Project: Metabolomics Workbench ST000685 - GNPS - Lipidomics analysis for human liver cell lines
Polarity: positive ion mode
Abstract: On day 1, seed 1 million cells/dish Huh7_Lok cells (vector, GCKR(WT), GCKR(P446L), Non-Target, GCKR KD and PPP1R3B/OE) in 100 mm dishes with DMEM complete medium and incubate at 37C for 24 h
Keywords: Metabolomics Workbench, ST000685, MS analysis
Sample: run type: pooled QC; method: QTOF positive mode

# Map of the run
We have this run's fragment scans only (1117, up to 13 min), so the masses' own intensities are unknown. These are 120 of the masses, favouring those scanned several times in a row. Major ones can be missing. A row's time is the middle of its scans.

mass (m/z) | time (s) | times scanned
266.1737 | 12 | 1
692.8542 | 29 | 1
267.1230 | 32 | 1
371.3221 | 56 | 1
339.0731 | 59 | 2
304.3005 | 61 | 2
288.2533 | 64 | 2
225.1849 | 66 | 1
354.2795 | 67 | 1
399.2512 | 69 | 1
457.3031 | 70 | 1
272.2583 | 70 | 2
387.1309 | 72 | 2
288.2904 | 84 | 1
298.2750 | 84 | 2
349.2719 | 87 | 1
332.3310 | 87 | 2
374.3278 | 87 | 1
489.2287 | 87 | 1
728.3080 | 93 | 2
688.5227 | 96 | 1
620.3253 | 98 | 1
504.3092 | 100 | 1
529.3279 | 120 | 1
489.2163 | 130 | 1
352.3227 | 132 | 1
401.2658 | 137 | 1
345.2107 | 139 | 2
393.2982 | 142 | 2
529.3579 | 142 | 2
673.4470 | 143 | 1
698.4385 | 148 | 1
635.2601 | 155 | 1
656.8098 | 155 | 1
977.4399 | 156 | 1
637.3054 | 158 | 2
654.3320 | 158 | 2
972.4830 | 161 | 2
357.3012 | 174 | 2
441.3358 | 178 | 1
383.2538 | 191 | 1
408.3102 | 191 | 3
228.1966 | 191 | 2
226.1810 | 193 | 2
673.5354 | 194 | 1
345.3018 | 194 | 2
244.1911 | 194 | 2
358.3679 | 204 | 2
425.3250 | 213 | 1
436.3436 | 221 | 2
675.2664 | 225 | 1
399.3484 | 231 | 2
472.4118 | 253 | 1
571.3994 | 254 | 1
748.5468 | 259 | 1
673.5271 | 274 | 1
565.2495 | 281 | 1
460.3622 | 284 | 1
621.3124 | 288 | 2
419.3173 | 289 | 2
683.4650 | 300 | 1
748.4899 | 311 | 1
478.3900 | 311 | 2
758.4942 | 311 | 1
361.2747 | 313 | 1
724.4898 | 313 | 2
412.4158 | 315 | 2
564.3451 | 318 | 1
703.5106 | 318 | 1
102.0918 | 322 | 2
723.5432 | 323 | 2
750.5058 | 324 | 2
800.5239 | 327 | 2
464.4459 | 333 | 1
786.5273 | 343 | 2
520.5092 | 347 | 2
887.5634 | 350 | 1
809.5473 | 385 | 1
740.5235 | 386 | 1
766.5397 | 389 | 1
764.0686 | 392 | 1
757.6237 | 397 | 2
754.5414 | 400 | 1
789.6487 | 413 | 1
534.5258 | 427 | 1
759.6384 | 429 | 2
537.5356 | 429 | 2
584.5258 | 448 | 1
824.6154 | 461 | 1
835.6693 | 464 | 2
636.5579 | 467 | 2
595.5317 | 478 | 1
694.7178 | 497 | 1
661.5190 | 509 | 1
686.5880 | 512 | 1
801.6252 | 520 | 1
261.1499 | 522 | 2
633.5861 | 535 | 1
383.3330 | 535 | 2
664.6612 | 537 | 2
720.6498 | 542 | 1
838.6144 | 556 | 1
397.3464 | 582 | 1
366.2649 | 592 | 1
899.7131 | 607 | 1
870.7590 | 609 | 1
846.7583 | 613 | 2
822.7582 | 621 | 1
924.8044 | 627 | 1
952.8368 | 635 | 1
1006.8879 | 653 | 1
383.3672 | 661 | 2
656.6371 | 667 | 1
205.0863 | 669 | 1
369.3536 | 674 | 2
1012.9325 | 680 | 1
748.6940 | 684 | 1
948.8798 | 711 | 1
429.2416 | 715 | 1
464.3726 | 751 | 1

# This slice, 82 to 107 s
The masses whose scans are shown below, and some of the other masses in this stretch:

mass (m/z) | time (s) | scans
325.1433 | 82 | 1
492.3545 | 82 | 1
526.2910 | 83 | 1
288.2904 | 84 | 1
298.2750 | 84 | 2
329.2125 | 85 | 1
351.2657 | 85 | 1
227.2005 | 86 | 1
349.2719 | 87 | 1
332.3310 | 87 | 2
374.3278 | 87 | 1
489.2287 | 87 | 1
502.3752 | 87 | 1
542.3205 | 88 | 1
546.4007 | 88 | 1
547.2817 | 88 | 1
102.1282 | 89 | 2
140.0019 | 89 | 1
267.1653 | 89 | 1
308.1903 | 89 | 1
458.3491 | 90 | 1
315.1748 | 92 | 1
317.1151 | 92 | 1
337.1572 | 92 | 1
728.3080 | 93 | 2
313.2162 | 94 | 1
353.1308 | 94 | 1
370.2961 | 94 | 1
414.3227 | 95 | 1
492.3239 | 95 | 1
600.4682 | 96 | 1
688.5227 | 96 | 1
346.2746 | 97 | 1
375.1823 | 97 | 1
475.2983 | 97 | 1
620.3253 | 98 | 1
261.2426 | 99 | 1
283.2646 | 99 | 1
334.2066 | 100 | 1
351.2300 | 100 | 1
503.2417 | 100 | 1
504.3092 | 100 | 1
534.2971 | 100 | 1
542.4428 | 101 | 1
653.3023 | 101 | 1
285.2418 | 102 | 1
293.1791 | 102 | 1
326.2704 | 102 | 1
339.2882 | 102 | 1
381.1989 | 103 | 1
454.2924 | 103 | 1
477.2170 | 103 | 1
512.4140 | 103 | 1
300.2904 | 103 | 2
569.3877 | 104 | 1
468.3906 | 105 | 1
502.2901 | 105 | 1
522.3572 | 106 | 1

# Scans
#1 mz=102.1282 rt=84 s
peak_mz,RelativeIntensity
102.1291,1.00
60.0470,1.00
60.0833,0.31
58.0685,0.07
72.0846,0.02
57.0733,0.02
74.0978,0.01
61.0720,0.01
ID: Ion formula probably C6H16N+.

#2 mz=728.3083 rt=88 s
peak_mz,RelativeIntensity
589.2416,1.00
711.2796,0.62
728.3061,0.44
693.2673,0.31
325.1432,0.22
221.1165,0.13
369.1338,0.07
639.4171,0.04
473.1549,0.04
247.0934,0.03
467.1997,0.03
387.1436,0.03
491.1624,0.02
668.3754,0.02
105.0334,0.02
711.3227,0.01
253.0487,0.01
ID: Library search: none. No confident formula. Mass differences fit NH3 to 711.2796, H2O + NH3 to 693.2673.

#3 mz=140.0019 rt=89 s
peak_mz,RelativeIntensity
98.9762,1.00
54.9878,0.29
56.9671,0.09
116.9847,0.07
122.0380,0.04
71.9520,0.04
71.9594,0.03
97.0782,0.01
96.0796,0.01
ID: Likely inorganic or metal-containing ion. Estimated probability 0.80.

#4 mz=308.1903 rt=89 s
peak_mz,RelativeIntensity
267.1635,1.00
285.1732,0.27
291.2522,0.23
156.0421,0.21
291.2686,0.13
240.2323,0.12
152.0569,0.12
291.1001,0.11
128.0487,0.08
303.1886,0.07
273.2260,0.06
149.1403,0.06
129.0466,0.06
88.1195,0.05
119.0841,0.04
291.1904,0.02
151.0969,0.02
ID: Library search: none. No confident formula. Fragments with one fitting formula: 149.1403 C5H17N4O+.

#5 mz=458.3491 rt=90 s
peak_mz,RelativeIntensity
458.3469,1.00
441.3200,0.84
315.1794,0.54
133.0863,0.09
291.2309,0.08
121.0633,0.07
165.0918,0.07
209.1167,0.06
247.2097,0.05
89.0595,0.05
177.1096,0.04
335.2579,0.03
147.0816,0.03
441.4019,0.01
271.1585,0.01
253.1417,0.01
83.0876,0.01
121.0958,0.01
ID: Likely formula C25H44O6 ([M+NH4]+, ion C25H48NO6+). Estimated probability 0.99. Likely class: Benzene and substituted derivatives.
Candidates for C25H44O6 [M+NH4]+, with the chance of each:
- CCCCCCC(C)(C)c1ccc(OCCOCCOCCOCCOCCO)cc1, p=0.50
- CCCCCCCCCc1ccc(OCCOCCOCCOCCOCCO)cc1, p=0.06
- CCC(C)CCC(CC)c1ccc(OCCOCCOCCOCCOCCO)cc1, p=0.04
- CCCCCC(C)(CC)c1ccc(OCCOCCOCCOCCOCCO)cc1, p=0.04
- not listed, p=0.36
Assigned peaks:
- 458.3469: C25H48NO6+ precursor
- 441.3200: C25H45O6+ loss of NH3
- 315.1794: C16H27O6+
- 209.1167: C12H17O3+
- 165.0918: C10H13O2+

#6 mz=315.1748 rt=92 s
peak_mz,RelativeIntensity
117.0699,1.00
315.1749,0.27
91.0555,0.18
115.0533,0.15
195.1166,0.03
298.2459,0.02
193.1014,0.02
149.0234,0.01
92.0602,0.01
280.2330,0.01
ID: Ion formula probably C23H23O+. Estimated probability 0.78.
Assigned peaks:
- 315.1749: C23H23O+ precursor
- 117.0699: C9H9+
- 115.0533: C9H7+

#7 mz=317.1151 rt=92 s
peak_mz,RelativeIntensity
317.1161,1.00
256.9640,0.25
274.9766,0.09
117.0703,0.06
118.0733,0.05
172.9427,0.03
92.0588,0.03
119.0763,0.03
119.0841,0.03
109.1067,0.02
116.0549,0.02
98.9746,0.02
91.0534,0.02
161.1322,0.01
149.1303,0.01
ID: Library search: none. No confident formula. Fragments with one fitting formula: 161.1322 C12H17+, 117.0703 C9H9+.

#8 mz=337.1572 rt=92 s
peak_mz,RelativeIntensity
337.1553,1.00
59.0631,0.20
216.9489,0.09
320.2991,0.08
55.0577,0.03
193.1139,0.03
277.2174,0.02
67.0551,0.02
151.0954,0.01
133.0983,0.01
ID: Ion formula probably C23H22NaO+. Another ion of the same compound would help confirm this.

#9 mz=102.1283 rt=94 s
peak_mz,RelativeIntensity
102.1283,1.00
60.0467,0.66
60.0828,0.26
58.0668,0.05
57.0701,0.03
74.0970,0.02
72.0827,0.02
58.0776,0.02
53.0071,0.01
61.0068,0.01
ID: Ion formula probably C6H16N+. Possibly formed in the source.

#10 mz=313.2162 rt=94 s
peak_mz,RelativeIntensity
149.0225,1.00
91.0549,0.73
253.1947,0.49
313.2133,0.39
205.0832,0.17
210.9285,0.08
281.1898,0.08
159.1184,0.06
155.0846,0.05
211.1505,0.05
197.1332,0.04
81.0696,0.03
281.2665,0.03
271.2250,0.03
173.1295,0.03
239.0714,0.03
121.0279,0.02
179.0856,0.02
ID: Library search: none. No confident formula. Mass differences fit C2H4O2 to 253.1947. Fragments with one fitting formula: 91.0549 C7H7+. Possible markers: 91.0549 (benzyl or tropylium).

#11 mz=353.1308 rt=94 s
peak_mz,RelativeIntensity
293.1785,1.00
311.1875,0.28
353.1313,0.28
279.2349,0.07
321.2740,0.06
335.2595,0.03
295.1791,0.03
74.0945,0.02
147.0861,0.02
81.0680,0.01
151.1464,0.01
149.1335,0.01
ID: Ion formula probably C23H22KO+. Another ion of the same compound would help confirm this.

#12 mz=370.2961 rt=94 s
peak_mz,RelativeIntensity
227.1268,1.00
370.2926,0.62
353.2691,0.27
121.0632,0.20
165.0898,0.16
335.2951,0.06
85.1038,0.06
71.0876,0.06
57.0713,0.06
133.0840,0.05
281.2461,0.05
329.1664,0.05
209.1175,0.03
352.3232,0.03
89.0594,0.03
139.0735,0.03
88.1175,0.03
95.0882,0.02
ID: Ion formula probably C21H40NO4+. The call may need more than this one scan. Estimated probability 0.70.
Assigned peaks:
- 370.2926: C21H40NO4+ precursor
- 353.2691: C21H37O4+ loss of NH3
- 281.2461: C18H33O2+ loss of C3H7NO2
- 227.1268: C12H19O4+
- 165.0898: C10H13O2+

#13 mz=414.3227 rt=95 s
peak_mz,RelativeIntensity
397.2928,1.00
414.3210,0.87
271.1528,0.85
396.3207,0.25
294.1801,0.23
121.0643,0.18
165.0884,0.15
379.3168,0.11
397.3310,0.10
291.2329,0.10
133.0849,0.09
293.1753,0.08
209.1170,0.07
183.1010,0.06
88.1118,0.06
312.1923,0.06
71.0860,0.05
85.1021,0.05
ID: Tentatively CCCCCCC(C)(C)c1ccc(OCCOCCOCCOCCO)cc1 or a related isomer (C23H40O5, [M+NH4]+). Estimated probability 0.51.
Candidates for C23H40O5 [M+NH4]+, with the chance of each:
- CCCCCCC(C)(C)c1ccc(OCCOCCOCCOCCO)cc1, p=0.43
- nonoxynol 4, CCCCCCCCCc1ccc(OCCOCCOCCOCCO)cc1, p=0.14
- CCCCCC(C)(CC)c1ccc(OCCOCCOCCOCCO)cc1, p=0.03
- not listed, p=0.40
Assigned peaks:
- 414.3210: C23H44NO5+ precursor
- 397.2928: C23H41O5+ loss of NH3
- 271.1528: C14H23O5+
- 209.1170: C12H17O3+
- 183.1010: C10H15O3+
- 121.0643: C8H9O+
- 85.1021: C6H13+
- 71.0860: C5H11+

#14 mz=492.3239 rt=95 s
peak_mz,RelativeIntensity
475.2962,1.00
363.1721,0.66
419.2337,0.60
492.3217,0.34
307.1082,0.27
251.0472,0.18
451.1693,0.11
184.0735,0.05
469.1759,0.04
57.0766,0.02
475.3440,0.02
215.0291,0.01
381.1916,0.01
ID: Likely formula C28H43O4P ([M+NH4]+, ion C28H47NO4P+). Estimated probability 0.94. Likely class: Organic phosphoric acids and derivatives.
Candidates for C28H43O4P [M+NH4]+, with the chance of each:
- bis(2,4-ditert-butylphenyl) hydrogen phosphate, CC(C)(C)c1ccc(OP(=O)(O)Oc2ccc(C(C)(C)C)cc2C(C)(C)C)c(C(C)(C)C)c1, p=0.51
- not listed, p=0.49
Assigned peaks:
- 492.3217: C28H47NO4P+ precursor
- 475.2962: C28H44O4P+ loss of NH3
- 419.2337: C24H36O4P+ loss of C4H11N
- 363.1721: C20H28O4P+
- 307.1082: C16H20O4P+
- 184.0735: C5H15NO4P+

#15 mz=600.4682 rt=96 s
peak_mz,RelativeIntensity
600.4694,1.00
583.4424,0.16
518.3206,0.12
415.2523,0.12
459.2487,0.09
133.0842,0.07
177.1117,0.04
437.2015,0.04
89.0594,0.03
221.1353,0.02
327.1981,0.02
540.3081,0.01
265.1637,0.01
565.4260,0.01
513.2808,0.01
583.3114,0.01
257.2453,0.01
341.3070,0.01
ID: Tentatively Polidocanol, CCCCCCCCCCCCOCCOCCOCCOCCOCCOCCOCCOCCOCCO or a related isomer (C30H62O10, [M+NH4]+). Estimated probability 0.64. Likely class: Organooxygen compounds.
Assigned peaks:
- 600.4694: C30H66NO10+ precursor
- 583.4424: C30H63O10+ loss of NH3
- 415.2523: C18H39O10+
- 265.1637: C12H25O6+
- 177.1117: C8H17O4+
- 89.0594: C4H9O2+

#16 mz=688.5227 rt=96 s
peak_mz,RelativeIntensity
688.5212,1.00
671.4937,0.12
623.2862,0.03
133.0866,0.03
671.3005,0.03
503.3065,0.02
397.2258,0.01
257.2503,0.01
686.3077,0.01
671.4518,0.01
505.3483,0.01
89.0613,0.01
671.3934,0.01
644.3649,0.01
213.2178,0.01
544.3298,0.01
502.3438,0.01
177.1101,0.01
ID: Likely formula C34H70O12 ([M+NH4]+, ion C34H74NO12+). Estimated probability 0.73.
Candidates for C34H70O12 [M+NH4]+, with the chance of each:
- CCCCCCCCCCCCOCCOCCOCCOCCOCCOCCOCCOCCOCCOCCOCCO, p=0.29
- CCCCCCCCCOCCOCCOCCOCCOCCOCCOCCOCCOCCOCCOCCOCCC, p=0.06
- not listed, p=0.65
Assigned peaks:
- 688.5212: C34H74NO12+ precursor
- 671.4937: C34H71O12+ loss of NH3
- 503.3065: C22H47O12+
- 133.0866: C6H13O3+

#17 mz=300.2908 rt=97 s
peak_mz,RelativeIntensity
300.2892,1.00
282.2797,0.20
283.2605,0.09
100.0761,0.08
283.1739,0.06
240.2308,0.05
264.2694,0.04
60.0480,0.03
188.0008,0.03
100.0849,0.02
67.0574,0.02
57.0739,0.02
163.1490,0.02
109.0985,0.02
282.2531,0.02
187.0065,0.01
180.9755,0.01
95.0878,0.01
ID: Tentatively the lipid SPB 18:1;O2 (C18H37NO2, [M+H]+). Estimated probability 0.58.
Assigned peaks:
- 300.2892: C18H38NO2+ precursor
- 282.2797: C18H36NO+ loss of H2O
- 264.2694: C18H34N+ loss of 2 H2O
- 240.2308: C15H30NO+ loss of C3H8O
- 163.1490: C12H19+
- 100.0761: C5H10NO+

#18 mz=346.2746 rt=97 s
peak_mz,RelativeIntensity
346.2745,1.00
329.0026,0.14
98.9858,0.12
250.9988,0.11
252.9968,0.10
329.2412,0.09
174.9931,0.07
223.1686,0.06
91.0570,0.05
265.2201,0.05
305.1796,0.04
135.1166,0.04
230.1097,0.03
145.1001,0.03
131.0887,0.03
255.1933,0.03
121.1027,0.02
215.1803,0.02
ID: Ion formula probably C22H36NO2+.

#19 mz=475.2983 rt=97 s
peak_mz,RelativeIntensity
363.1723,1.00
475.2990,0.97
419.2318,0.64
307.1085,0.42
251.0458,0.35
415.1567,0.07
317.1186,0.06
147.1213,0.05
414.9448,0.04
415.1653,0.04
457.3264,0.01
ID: Appears at about the same time as scan 14, and the two masses fit one molecule, C28H43O4P, as [M+NH4]+ there and [M+H]+ here. The ion is then C28H44O4P+.
Candidates for C28H43O4P [M+H]+, with the chance of each:
- bis(2,4-ditert-butylphenyl) hydrogen phosphate, CC(C)(C)c1ccc(OP(=O)(O)Oc2ccc(C(C)(C)C)cc2C(C)(C)C)c(C(C)(C)C)c1, p=0.42
- not listed, p=0.58
Assigned peaks:
- 475.2990: C28H44O4P+ precursor
- 419.2318: C24H36O4P+ loss of C4H8
- 363.1723: C20H28O4P+
- 307.1085: C16H20O4P+
- 251.0458: C12H12O4P+

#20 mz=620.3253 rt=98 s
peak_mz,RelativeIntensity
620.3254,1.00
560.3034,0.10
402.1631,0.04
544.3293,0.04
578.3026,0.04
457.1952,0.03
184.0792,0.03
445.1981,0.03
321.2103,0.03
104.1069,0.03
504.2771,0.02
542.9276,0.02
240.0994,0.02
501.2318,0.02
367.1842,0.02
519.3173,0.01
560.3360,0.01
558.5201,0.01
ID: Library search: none. No confident formula. Mass differences fit C2H4O2 to 560.3034. Fragments with one fitting formula: 104.1069 C5H14NO+. Possible markers: 104.1069 (choline).

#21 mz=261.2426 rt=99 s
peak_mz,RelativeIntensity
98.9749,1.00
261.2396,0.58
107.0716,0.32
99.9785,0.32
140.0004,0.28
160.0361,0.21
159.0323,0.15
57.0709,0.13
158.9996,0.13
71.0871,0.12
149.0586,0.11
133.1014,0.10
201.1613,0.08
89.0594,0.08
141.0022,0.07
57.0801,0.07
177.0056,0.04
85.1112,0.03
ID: Ion formula probably C15H33O3+. The call may need more than this one scan.

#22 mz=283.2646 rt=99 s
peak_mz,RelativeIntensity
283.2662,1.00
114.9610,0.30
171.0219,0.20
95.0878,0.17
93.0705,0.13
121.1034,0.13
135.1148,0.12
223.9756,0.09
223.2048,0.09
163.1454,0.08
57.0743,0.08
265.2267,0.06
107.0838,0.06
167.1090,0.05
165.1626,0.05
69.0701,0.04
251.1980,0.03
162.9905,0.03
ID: Elutes with scan 17, and the two masses fit one molecule, C18H37NO2, as [M+H]+ there and [M+H-NH3]+ here. So this ion is probably C18H35O2+.

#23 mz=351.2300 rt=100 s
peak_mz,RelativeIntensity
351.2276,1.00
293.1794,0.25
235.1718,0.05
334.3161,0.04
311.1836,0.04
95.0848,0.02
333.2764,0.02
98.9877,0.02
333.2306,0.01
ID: Ion formula probably C22H32NaO2+. Another ion of the same compound would help confirm this.

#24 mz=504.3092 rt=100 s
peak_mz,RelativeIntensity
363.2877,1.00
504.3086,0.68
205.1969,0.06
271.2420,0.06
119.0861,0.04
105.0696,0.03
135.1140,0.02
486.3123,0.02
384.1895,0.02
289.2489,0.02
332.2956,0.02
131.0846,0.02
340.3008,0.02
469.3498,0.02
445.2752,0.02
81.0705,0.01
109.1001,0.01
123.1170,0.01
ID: Lipid: LPE 20:3 (C25H46NO7P, [M+H]+).
Assigned peaks:
- 504.3086: C25H47NO7P+ precursor
- 363.2877: C23H39O3+
- 271.2420: C20H31+

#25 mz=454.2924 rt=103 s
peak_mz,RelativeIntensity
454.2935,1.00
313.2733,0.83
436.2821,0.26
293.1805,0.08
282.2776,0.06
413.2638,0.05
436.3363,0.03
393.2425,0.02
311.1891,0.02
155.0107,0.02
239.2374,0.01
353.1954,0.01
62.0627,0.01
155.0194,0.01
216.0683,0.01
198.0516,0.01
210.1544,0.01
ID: lysophosphatidylethanolamine; LPE 16:0; C21H44NO7P; [M+H]+.
Assigned peaks:
- 454.2935: C21H45NO7P+ precursor
- 436.2821: C21H43NO6P+ loss of H2O
- 413.2638: C19H42O7P+ loss of C2H3N
- 313.2733: C19H37O3+
- 282.2776: C18H36NO+

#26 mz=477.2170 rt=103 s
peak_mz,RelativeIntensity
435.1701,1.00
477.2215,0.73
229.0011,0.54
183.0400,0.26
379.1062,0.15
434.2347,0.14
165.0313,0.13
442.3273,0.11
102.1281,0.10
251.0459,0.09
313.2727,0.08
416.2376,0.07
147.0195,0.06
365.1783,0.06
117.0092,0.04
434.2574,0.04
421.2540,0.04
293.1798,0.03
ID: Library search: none. No confident formula. Mass differences fit C3H6 to 435.1701. Fragments with one fitting formula: 102.1281 C6H16N+.

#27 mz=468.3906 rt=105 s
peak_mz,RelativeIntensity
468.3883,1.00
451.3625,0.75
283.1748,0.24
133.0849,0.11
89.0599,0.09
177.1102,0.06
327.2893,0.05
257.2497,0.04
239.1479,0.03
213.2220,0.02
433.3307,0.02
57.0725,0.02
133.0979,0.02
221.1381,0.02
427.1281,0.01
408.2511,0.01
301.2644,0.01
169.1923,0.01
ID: Likely formula C24H50O7 ([M+NH4]+, ion C24H54NO7+). Estimated probability 0.95. Likely class: Organooxygen compounds.
Candidates for C24H50O7 [M+NH4]+, with the chance of each:
- Hexaethylene glycol monododecyl ether, CCCCCCCCCCCCOCCOCCOCCOCCOCCOCCO, p=0.45
- CCCCCCCCCCC(C)OCCOCCOCCOCCOCCOCCO (in silico), p=0.04
- CCCCCCCC(CCCC)OCCOCCOCCOCCOCCOCCO, p=0.03
- not listed, p=0.48
Assigned peaks:
- 468.3883: C24H54NO7+ precursor
- 451.3625: C24H51O7+ loss of NH3
- 283.1748: C12H27O7+
- 239.1479: C10H23O6+

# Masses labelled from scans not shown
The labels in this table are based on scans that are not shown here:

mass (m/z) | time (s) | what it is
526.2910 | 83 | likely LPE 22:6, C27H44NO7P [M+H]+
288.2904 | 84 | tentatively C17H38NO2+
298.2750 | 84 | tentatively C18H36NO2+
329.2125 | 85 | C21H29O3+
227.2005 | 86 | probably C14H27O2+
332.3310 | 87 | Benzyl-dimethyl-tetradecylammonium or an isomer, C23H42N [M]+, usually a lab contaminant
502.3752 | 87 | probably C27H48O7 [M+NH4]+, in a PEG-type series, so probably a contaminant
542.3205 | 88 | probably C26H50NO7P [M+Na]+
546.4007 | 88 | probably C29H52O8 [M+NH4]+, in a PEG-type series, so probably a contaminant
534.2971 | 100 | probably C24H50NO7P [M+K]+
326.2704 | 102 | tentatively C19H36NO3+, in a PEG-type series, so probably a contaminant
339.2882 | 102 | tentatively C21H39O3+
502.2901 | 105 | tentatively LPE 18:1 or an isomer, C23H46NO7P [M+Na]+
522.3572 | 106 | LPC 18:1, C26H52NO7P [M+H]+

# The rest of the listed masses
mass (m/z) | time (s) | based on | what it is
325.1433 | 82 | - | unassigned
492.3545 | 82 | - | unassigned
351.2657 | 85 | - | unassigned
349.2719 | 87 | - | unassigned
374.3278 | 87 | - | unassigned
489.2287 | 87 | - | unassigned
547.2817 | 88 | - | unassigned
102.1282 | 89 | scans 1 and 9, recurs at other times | tentatively C6H16N+ (perhaps background, or a peak's tail)
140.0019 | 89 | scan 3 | probably an inorganic or metal-containing ion
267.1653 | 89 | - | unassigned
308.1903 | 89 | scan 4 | unassigned
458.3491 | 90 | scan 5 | probably C25H44O6 [M+NH4]+, in a PEG-type series, so probably a contaminant
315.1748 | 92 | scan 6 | tentatively C23H23O+
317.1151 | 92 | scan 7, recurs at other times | unassigned (perhaps background, or a peak's tail)
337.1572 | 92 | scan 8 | tentatively C23H22NaO+
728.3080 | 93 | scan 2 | unassigned
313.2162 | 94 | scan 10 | unassigned
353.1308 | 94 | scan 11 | tentatively C23H22KO+
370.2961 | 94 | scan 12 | tentatively C21H40NO4+, in a PEG-type series, so probably a contaminant
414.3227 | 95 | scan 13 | tentatively CCCCCCC(C)(C)c1ccc(OCCOCCOCCOCCO)cc1 or an isomer, C23H40O5 [M+NH4]+, usually a lab contaminant
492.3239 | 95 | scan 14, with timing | probably [M+NH4]+ of the molecule that gives 475.2983 (C28H43O4P)
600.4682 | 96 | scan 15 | tentatively Polidocanol or an isomer, C30H62O10 [M+NH4]+, usually a lab contaminant
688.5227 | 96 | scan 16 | probably C34H70O12 [M+NH4]+
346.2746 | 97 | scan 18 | tentatively C22H36NO2+
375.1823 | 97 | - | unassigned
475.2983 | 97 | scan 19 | probably C28H43O4P [M+H]+
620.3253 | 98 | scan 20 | unassigned
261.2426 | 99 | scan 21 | tentatively C15H33O3+
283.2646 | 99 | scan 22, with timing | probably [M+H-NH3]+ of the molecule that gives 300.2904 (tentatively SPB 18:1;O2)
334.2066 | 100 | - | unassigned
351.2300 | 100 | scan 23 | tentatively C22H32NaO2+
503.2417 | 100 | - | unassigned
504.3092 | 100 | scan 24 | LPE 20:3, C25H46NO7P [M+H]+
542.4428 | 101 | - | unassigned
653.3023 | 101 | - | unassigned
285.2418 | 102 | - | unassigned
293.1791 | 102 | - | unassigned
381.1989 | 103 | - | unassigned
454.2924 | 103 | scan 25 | LPE 16:0, C21H44NO7P [M+H]+
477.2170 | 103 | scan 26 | unassigned
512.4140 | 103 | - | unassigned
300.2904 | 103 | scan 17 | tentatively SPB 18:1;O2, C18H37NO2 [M+H]+
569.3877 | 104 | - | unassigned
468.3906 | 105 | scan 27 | probably C24H50O7 [M+NH4]+

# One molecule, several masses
- At 97 s, 2 masses probably come from one molecule, C28H43O4P: 475.2983 [M+H]+ and 492.3239 [M+NH4]+.
- At 103 s, 2 masses probably come from one molecule, tentatively SPB 18:1;O2 (C18H37NO2): 300.2904 [M+H]+ and 283.2646 [M+H-NH3]+.